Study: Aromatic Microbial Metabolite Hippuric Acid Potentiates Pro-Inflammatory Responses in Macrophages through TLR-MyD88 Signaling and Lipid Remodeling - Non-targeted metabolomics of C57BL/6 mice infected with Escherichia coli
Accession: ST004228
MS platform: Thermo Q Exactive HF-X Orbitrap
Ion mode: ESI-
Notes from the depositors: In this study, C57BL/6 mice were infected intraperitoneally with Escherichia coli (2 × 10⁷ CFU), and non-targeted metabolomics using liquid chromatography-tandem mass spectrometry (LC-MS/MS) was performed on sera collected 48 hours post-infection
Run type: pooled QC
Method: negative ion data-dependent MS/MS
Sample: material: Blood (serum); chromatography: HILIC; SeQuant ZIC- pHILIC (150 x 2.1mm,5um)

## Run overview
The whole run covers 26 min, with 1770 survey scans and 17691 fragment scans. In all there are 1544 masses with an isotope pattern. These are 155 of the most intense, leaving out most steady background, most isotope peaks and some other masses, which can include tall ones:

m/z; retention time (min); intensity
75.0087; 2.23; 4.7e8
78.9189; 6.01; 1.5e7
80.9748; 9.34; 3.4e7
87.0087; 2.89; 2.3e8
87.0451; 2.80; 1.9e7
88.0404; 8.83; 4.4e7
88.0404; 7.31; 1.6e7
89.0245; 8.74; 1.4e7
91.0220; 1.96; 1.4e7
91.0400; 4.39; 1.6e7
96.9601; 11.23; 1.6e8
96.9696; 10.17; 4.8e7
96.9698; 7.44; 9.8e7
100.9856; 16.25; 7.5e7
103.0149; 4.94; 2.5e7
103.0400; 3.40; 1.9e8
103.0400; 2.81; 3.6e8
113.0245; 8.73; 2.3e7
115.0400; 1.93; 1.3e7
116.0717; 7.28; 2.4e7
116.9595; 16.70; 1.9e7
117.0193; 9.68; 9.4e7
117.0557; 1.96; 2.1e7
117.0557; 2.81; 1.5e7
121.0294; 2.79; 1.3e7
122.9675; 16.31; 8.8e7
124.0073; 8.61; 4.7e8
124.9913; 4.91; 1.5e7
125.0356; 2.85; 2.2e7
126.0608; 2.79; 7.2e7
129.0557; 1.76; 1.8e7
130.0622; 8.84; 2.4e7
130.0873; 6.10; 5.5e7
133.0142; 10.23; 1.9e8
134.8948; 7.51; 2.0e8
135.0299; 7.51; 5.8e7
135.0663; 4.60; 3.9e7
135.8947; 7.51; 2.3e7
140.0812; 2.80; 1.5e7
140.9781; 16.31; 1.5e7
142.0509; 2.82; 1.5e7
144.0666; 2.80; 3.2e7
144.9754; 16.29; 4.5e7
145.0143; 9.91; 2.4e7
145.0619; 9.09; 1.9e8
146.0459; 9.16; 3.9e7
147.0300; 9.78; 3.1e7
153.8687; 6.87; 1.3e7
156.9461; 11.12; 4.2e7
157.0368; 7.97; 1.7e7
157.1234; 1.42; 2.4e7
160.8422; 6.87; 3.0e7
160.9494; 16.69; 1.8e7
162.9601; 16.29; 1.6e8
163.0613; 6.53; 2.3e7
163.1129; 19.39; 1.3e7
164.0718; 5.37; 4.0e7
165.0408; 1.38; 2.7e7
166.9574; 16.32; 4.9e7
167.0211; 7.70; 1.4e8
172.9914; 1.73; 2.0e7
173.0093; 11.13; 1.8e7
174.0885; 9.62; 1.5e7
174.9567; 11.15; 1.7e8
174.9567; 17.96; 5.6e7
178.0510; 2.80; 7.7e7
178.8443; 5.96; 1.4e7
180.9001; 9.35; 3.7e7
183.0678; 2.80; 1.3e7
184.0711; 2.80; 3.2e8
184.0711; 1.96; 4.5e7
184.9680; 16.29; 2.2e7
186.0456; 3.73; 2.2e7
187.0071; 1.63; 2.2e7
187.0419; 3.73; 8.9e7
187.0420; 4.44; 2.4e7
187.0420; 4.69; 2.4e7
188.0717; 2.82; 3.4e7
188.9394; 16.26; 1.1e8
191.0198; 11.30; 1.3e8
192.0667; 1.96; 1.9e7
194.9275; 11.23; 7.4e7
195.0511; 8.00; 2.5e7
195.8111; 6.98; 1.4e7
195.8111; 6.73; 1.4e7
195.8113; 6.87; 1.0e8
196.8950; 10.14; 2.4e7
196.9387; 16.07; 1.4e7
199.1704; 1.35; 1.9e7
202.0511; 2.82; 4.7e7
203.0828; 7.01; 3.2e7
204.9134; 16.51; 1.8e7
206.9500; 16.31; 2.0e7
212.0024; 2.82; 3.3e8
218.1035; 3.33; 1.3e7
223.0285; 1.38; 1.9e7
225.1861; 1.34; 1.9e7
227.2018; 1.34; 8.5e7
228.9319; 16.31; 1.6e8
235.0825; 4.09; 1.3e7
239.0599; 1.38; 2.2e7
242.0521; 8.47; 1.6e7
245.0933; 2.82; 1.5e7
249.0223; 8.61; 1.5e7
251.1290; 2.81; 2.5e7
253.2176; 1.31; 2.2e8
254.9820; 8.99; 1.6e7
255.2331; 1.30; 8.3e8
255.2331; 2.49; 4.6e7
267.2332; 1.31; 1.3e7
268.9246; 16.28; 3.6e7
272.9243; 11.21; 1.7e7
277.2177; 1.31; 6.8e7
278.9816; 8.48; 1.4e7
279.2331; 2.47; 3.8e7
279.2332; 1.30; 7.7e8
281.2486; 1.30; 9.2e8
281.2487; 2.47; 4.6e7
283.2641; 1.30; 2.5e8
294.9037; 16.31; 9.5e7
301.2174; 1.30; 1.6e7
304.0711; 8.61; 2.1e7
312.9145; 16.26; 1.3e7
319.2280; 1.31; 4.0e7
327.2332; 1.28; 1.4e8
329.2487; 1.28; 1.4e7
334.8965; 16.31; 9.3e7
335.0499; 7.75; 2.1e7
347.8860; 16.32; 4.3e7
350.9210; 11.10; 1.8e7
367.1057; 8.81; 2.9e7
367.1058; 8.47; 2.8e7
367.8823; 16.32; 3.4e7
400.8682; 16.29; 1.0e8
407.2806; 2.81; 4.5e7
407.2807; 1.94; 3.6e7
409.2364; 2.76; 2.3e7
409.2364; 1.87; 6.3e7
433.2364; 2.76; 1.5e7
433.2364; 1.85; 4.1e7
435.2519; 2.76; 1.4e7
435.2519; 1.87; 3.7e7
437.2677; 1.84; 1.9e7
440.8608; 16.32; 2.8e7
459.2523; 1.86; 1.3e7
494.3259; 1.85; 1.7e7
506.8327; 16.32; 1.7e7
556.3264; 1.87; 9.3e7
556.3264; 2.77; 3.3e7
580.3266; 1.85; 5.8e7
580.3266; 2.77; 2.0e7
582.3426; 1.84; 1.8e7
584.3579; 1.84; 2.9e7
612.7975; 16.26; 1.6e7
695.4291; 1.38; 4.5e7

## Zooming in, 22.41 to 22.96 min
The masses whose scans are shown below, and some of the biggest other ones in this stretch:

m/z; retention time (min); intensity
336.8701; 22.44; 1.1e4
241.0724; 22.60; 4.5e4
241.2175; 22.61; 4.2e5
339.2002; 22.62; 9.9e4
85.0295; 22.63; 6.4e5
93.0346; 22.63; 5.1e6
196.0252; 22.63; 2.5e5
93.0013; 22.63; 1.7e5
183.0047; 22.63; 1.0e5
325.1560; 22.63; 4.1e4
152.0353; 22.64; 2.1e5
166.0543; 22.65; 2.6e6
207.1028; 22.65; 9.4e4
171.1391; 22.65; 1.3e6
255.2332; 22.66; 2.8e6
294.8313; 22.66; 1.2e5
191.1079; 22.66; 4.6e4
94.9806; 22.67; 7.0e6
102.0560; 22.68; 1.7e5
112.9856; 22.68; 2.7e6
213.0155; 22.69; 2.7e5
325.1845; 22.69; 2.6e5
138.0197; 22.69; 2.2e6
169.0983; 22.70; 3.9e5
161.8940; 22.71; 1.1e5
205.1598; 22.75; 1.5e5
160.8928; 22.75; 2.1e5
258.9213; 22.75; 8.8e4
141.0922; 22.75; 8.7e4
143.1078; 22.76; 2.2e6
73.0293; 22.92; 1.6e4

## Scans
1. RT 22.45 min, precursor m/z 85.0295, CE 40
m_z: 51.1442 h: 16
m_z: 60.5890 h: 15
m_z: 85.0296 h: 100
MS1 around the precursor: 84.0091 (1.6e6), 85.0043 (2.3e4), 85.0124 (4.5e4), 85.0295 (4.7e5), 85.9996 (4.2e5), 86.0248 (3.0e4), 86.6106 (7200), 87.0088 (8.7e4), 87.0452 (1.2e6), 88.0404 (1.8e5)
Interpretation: Composition C4H5O2-; not identified further. This ion alone may not settle the call.

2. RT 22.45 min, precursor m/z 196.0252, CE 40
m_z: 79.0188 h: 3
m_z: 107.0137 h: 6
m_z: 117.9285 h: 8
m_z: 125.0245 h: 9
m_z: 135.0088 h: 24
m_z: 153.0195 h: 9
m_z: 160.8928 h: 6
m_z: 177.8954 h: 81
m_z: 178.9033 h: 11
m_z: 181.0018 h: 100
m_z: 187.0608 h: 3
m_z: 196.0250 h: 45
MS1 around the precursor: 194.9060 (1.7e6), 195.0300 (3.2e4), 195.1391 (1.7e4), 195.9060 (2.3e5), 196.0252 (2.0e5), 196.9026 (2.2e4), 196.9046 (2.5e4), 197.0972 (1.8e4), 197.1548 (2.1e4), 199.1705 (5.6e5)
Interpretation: C8H6NO5-; most likely C8H7NO5 as [M-H]-. No structure assigned. Estimated probability 1.00.
Peak formulas, by exact mass:
- 125.0245 = C6H5O3- (C2HNO2 lost)
- 153.0195 = C7H5O4- (HNCO lost)
- 196.0250 = C8H6NO5- precursor
Candidates for C8H7NO5 [M-H]-, with the chance of each:
- 60% 5-Nitrovanillin, COc1cc(C=O)cc([N+](=O)[O-])c1O
- 3% (4-hydroxy-3-methoxyphenyl)-nitromethanone, COc1cc(C(=O)[N+](=O)[O-])ccc1O
- 37% other

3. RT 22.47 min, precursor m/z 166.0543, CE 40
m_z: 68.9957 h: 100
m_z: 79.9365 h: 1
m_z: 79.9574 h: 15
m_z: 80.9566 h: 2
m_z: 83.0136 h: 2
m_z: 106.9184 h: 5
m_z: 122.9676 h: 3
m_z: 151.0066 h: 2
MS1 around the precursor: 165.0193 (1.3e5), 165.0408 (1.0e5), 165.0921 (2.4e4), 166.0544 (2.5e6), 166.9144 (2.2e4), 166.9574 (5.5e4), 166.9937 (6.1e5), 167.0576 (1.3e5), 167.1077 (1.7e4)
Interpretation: Best ion formula, uncertain: C5H12NO3S-. A better scan would help confirm this. Much of the strong signal is not assigned to this ion.

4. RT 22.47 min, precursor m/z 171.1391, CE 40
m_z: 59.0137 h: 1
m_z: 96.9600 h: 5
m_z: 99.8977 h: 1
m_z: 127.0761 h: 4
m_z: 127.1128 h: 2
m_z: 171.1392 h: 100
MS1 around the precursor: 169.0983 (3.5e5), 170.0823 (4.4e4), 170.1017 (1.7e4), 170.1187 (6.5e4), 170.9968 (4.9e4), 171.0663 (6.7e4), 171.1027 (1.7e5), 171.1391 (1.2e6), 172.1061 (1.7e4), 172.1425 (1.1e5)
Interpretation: C10H19O2-; most likely C10H20O2 as [M-H]-. No structure assigned. Estimated probability 0.99.
Peak formulas, by exact mass:
- 59.0137 = C2H3O2-
- 127.0761 = C7H11O2- (C3H8 lost)
- 127.1128 = C8H15O- (C2H4O lost)
- 171.1392 = C10H19O2- precursor

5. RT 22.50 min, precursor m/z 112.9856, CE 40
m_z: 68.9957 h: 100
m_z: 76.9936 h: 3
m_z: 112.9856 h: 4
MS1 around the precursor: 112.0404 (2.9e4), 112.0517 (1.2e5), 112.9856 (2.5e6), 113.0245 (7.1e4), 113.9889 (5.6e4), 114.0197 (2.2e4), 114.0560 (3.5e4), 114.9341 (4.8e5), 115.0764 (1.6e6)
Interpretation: Likely Trifluoroacetic acid, O=C(O)C(F)(F)F (C2HF3O2, [M-H]-). A better scan would help confirm this. Estimated probability 0.72.
Peak formulas, by exact mass:
- 68.9957 = CF3- (CO2 lost)
- 112.9856 = C2F3O2- precursor
Candidates for C2HF3O2 [M-H]-, with the chance of each:
- 72% Trifluoroacetic acid, O=C(O)C(F)(F)F
- 28% other

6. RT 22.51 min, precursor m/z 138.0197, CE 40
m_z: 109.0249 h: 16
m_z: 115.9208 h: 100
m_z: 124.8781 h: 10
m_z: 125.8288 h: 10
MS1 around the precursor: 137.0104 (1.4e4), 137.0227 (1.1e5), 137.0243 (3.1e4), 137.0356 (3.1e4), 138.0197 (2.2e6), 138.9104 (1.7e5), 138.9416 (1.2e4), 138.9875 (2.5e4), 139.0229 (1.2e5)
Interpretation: Best ion formula, uncertain: C6H4NO3-. Much of the strong signal is not assigned to this ion.

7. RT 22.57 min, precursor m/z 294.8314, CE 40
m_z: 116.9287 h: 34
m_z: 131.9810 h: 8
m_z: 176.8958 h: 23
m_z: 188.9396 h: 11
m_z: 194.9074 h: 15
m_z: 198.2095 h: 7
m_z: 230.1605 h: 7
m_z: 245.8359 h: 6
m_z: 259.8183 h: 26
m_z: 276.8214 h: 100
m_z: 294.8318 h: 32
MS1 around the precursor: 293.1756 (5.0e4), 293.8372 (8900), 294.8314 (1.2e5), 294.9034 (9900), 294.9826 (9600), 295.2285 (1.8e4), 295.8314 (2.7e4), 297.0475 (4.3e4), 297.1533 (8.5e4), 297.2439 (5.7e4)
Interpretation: Likely inorganic or metal-containing ion. Estimated probability 0.80.

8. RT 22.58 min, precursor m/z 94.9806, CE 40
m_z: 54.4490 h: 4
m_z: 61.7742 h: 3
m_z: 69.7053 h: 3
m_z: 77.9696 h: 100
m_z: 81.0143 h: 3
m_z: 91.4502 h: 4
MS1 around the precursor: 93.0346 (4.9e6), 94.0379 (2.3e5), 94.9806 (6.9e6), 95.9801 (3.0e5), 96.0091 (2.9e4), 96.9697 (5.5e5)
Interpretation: Likely inorganic or metal-containing ion. A better scan would help confirm this. Estimated probability 0.78.

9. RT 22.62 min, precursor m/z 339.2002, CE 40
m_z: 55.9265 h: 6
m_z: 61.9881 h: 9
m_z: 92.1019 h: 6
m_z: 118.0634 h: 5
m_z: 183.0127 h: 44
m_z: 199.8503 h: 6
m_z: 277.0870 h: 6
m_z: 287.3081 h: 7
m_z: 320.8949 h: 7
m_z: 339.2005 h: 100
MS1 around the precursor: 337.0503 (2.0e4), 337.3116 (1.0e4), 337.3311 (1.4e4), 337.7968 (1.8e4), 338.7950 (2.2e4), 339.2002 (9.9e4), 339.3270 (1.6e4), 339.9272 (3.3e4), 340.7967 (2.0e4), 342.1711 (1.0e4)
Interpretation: Formula candidates: C19H31O3S- 0.22.

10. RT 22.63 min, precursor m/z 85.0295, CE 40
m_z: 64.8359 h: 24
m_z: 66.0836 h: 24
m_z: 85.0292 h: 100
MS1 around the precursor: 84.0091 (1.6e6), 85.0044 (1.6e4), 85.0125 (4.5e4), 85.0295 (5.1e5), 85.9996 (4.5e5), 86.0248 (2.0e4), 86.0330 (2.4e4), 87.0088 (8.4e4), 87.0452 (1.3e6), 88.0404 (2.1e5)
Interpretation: Composition C4H5O2-; not identified further. This ion alone may not settle the call.

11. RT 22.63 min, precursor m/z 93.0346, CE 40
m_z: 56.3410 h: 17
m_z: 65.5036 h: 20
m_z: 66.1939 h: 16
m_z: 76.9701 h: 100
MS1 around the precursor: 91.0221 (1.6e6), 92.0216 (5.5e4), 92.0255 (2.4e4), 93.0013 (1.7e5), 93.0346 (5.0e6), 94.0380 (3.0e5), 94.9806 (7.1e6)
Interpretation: Best ion formula, uncertain: C6H5O-. A better scan would help confirm this. Much of the strong signal is not assigned to this ion.

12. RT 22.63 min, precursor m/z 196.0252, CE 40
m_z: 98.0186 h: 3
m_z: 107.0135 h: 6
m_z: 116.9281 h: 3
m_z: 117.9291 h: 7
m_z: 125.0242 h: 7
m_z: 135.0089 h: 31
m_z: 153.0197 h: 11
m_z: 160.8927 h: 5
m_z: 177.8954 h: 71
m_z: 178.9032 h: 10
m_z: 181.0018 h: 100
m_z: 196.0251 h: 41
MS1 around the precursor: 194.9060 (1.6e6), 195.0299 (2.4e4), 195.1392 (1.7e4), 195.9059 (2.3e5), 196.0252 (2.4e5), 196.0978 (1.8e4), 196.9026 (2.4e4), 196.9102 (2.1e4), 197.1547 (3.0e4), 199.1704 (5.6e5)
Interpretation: C8H6NO5-; most likely C8H7NO5 as [M-H]-. No structure assigned. Estimated probability 1.00. Class: Benzene and substituted derivatives.
Peak formulas, by exact mass:
- 125.0242 = C6H5O3- (C2HNO2 lost)
- 153.0197 = C7H5O4- (HNCO lost)
- 196.0251 = C8H6NO5- precursor
Candidates for C8H7NO5 [M-H]-, with the chance of each:
- 60% 5-Nitrovanillin, COc1cc(C=O)cc([N+](=O)[O-])c1O
- 3% (4-hydroxy-3-methoxyphenyl)-nitromethanone, COc1cc(C(=O)[N+](=O)[O-])ccc1O
- 37% other

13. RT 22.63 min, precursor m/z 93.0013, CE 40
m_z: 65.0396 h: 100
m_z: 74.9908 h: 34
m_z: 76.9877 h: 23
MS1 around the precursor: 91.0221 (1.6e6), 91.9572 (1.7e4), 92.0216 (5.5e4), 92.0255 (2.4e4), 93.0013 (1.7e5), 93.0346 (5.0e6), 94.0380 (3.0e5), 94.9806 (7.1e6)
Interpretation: Best ion formula, uncertain: C2H5O2S-. This ion alone may not settle the call. The spectrum may be mixed.

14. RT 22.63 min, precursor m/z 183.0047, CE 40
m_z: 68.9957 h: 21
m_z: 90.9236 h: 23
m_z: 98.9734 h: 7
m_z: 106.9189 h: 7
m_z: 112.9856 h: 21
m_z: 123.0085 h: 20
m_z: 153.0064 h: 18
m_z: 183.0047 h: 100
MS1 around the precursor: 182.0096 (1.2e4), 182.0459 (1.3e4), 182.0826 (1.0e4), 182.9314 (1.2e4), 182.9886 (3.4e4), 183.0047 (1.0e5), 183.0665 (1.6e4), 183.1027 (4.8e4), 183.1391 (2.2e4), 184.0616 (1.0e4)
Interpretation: C6H3N2O5-; most likely C6H4N2O5 as [M-H]-. No structure assigned. The spectrum may be mixed.

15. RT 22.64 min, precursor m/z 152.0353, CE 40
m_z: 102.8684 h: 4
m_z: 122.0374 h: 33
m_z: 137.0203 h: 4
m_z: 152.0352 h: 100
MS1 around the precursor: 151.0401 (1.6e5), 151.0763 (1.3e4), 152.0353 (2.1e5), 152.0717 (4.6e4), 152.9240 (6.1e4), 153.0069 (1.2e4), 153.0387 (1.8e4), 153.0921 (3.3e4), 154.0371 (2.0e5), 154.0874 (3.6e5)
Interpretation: C7H6NO3-; most likely C7H7NO3 as [M-H]-. No structure assigned.

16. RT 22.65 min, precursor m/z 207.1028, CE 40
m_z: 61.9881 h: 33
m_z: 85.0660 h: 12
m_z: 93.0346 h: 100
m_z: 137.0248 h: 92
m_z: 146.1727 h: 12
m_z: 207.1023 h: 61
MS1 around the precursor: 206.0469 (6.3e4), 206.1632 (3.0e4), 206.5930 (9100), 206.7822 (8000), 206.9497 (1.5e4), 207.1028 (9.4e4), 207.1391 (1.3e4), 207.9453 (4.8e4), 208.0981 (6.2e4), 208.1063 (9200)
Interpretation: Composition C12H15O3-; not identified further. Estimated probability 1.00.
Peak formulas, by exact mass:
- 85.0660 = C5H9O-
- 93.0346 = C6H5O-
- 137.0248 = C7H5O3- (C5H10 lost)
- 207.1023 = C12H15O3- precursor

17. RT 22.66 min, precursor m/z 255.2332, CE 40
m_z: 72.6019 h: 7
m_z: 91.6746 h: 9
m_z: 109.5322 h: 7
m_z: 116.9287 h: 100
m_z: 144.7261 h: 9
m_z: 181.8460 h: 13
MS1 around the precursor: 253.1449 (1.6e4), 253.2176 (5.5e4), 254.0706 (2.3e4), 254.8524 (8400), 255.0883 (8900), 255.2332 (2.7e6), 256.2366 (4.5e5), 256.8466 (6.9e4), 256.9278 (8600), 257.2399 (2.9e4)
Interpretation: Best ion formula, uncertain: C16H31O2-. A better scan would help confirm this. Much of the strong signal is not assigned to this ion.

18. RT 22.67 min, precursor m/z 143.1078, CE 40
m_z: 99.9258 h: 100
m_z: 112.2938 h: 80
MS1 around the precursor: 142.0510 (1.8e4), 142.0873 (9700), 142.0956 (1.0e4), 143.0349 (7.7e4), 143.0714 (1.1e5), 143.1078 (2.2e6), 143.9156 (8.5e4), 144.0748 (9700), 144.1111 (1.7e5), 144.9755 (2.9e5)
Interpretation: Composition C8H15O2-; not identified further. A better scan would help confirm this. Much of the strong signal is not assigned to this ion.

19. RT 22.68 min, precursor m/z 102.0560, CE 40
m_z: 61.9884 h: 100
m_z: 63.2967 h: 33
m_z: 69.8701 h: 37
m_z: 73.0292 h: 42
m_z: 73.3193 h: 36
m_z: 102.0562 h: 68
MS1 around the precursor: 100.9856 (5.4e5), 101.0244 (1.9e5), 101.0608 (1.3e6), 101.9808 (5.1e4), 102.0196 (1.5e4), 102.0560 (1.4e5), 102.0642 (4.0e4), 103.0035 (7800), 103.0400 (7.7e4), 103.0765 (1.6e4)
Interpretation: Composition C4H8NO2-; not identified further. Much of the strong signal is not assigned to this ion.

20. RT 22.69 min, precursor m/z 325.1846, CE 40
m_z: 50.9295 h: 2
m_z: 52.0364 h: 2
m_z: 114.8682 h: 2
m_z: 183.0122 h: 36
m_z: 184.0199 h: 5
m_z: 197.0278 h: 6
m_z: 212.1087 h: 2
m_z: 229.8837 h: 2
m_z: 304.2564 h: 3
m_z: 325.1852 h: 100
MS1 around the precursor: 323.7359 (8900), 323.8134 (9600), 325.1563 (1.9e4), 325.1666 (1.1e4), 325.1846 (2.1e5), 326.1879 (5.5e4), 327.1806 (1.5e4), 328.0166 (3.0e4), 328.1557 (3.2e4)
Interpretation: Tentatively 4-dodecan-6-ylbenzenesulfonic acid, CCCCCCC(CCCCC)c1ccc(S(=O)(=O)O)cc1 or a related isomer (C18H30O3S, [M-H]-). Estimated probability 0.51.
Peak formulas, by exact mass:
- 183.0122 = C8H7O3S-
- 184.0199 = C8H8O3S-•
- 197.0278 = C9H9O3S-
- 325.1852 = C18H29O3S- precursor

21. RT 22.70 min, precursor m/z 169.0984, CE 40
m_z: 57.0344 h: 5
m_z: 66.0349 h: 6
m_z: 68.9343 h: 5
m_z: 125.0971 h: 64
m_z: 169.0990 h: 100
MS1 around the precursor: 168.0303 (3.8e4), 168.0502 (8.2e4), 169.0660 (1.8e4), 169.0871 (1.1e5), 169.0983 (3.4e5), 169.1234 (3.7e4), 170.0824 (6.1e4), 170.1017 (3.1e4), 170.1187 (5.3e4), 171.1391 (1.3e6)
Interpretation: Composition C8H13N2O2-; not identified further.

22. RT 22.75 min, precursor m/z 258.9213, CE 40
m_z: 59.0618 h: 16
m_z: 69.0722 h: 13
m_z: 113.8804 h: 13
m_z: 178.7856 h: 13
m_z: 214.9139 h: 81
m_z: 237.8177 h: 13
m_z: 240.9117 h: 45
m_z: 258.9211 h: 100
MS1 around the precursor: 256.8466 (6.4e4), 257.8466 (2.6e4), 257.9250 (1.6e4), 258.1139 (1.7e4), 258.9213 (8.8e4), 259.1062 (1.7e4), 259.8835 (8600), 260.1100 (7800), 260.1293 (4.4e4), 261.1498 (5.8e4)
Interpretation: Likely inorganic or metal-containing ion. Estimated probability 0.65.

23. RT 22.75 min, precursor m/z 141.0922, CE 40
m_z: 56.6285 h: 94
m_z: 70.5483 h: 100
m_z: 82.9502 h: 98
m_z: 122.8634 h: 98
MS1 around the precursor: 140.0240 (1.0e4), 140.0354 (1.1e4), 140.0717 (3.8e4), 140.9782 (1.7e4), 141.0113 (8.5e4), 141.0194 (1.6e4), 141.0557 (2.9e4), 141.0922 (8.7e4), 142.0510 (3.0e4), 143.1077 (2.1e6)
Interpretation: Composition C8H13O2-; not identified further. Possibly formed in the source. Much of the strong signal is not assigned to this ion. The spectrum may be mixed.

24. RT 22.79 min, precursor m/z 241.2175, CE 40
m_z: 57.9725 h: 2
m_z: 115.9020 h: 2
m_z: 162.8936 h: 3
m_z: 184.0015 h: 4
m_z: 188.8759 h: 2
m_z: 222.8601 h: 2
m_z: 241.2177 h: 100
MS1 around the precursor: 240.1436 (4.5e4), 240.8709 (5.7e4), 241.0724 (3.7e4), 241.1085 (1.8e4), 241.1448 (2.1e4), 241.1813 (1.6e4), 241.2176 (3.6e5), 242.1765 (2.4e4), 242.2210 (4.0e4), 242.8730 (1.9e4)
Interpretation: C15H29O2-; most likely C15H30O2 as [M-H]-. No structure assigned.

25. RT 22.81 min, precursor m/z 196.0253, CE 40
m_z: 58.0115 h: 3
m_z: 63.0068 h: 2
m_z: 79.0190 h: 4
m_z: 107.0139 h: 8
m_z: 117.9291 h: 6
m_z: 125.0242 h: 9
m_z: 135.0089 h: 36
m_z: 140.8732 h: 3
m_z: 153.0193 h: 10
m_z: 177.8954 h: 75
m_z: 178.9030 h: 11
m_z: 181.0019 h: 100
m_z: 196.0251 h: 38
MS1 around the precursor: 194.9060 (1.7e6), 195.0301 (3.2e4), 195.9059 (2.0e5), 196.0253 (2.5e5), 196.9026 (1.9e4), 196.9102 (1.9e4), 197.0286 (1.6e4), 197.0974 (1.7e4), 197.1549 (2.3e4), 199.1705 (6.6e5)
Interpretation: C8H6NO5-; most likely C8H7NO5 as [M-H]-. No structure assigned. Estimated probability 1.00.
Peak formulas, by exact mass:
- 79.0190 = C5H3O-
- 125.0242 = C6H5O3- (C2HNO2 lost)
- 153.0193 = C7H5O4- (HNCO lost)
- 196.0251 = C8H6NO5- precursor
Candidates for C8H7NO5 [M-H]-, with the chance of each:
- 60% 5-Nitrovanillin, COc1cc(C=O)cc([N+](=O)[O-])c1O
- 3% (4-hydroxy-3-methoxyphenyl)-nitromethanone, COc1cc(C(=O)[N+](=O)[O-])ccc1O
- 37% other

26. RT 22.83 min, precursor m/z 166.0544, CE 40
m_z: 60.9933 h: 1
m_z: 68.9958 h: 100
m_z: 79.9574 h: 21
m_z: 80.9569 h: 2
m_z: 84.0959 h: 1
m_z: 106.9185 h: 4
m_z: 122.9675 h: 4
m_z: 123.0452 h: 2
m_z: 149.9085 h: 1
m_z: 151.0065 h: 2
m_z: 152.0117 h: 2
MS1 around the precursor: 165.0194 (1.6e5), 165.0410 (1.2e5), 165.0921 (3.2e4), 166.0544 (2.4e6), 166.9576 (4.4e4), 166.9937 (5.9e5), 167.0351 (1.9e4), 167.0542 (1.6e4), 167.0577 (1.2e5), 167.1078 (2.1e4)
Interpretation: Best ion formula, uncertain: C5H12NO3S-. A better scan would help confirm this. Much of the strong signal is not assigned to this ion.

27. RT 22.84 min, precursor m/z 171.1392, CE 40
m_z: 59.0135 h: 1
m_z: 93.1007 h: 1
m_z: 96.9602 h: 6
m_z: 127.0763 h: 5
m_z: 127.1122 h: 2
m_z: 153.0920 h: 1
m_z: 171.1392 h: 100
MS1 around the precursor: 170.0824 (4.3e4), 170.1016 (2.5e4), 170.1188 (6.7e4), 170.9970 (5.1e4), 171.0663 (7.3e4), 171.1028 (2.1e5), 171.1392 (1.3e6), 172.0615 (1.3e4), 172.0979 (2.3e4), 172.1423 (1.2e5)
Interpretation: C10H19O2-; most likely C10H20O2 as [M-H]-. No structure assigned. Estimated probability 0.98.
Peak formulas, by exact mass:
- 59.0135 = C2H3O2-
- 127.0763 = C7H11O2- (C3H8 lost)
- 127.1122 = C8H15O- (C2H4O lost)
- 171.1392 = C10H19O2- precursor

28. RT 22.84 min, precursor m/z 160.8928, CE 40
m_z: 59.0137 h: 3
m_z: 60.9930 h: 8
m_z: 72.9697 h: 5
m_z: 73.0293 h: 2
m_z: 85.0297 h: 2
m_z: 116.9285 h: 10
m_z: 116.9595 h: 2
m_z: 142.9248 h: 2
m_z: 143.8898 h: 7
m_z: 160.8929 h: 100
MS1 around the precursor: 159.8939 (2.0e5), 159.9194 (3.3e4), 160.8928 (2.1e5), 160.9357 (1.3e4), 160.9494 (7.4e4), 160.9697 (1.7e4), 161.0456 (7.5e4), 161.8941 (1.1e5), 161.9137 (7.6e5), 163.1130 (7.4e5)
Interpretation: No confident match or formula.

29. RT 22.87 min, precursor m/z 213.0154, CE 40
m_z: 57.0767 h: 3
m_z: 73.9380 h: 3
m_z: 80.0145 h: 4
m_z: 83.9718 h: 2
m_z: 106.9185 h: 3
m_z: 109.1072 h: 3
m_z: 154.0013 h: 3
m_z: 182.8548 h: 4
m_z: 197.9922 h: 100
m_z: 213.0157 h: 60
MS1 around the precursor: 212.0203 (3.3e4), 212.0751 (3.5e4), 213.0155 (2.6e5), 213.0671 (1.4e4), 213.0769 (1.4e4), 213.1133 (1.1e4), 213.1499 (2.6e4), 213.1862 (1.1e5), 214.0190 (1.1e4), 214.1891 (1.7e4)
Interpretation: C7H5N2O6-; most likely C7H6N2O6 as [M-H]-. No structure assigned. Estimated probability 0.86.

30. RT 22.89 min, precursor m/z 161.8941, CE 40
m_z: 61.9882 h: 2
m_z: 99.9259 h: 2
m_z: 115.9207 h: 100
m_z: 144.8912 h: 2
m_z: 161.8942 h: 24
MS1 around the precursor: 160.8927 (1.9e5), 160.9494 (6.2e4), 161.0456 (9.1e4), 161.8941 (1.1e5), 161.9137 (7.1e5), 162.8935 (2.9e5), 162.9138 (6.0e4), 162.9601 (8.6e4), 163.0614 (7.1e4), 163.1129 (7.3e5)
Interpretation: Likely inorganic or metal-containing ion. Estimated probability 0.80. The spectrum may be mixed.

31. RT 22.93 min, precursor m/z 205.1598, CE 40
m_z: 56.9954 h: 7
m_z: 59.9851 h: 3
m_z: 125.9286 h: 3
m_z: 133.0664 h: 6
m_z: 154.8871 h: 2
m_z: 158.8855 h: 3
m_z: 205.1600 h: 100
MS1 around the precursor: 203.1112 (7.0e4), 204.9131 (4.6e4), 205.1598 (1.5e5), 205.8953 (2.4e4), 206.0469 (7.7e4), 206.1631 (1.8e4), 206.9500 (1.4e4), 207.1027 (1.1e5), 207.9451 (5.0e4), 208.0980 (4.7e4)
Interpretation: Composition C14H21O-; not identified further. A better scan would help confirm this.

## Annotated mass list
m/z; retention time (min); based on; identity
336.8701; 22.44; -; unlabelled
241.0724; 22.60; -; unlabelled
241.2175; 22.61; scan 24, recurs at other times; probably C15H30O2 [M-H]- (perhaps background, or a peak's tail)
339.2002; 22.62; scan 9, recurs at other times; unlabelled (perhaps background, or a peak's tail)
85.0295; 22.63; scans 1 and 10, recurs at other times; probably C4H5O2- (perhaps background, or a peak's tail)
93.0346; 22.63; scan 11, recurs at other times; tentatively C6H5O- (the spectrum may be mixed) (perhaps background, or a peak's tail)
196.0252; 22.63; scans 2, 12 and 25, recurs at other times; probably C8H7NO5 [M-H]- (perhaps background, or a peak's tail)
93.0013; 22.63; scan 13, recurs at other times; tentatively C2H5O2S- (the spectrum may be mixed) (perhaps background, or a peak's tail)
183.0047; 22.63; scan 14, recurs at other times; probably C6H4N2O5 [M-H]- (the spectrum may be mixed) (perhaps background, or a peak's tail)
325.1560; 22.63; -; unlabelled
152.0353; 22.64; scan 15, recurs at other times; probably C7H7NO3 [M-H]- (perhaps background, or a peak's tail)
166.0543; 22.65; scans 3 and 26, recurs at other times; tentatively C5H12NO3S- (the spectrum may be mixed) (perhaps background, or a peak's tail)
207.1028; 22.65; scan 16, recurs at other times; C12H15O3- (perhaps background, or a peak's tail)
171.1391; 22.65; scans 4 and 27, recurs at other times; probably C10H20O2 [M-H]- (perhaps background, or a peak's tail)
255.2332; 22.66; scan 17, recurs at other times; tentatively C16H31O2- (the spectrum may be mixed) (perhaps background, or a peak's tail)
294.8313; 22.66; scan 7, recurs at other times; probably an inorganic or metal-containing ion (perhaps background, or a peak's tail)
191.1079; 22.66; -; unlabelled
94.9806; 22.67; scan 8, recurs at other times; probably an inorganic or metal-containing ion (perhaps background, or a peak's tail)
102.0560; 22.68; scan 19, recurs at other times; probably C4H8NO2- (the spectrum may be mixed) (perhaps background, or a peak's tail)
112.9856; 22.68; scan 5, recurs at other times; likely Trifluoroacetic acid, C2HF3O2 [M-H]-, usually a lab contaminant (perhaps background, or a peak's tail)
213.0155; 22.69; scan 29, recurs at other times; probably C7H6N2O6 [M-H]- (perhaps background, or a peak's tail)
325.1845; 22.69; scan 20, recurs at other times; tentatively 4-dodecan-6-ylbenzenesulfonic acid or an isomer, C18H30O3S [M-H]-, usually a lab contaminant (perhaps background, or a peak's tail)
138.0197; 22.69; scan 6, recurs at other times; tentatively C6H4NO3- (the spectrum may be mixed) (perhaps background, or a peak's tail)
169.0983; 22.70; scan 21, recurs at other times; probably C8H13N2O2- (perhaps background, or a peak's tail)
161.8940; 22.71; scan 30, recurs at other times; probably an inorganic or metal-containing ion (perhaps background, or a peak's tail)
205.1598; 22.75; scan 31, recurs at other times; probably C14H21O- (perhaps background, or a peak's tail)
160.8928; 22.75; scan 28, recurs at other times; unlabelled (perhaps background, or a peak's tail)
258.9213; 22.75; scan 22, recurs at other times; probably an inorganic or metal-containing ion (perhaps background, or a peak's tail)
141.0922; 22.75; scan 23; probably C8H13O2- (the spectrum may be mixed)
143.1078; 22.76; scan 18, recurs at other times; probably C8H15O2- (the spectrum may be mixed) (perhaps background, or a peak's tail)
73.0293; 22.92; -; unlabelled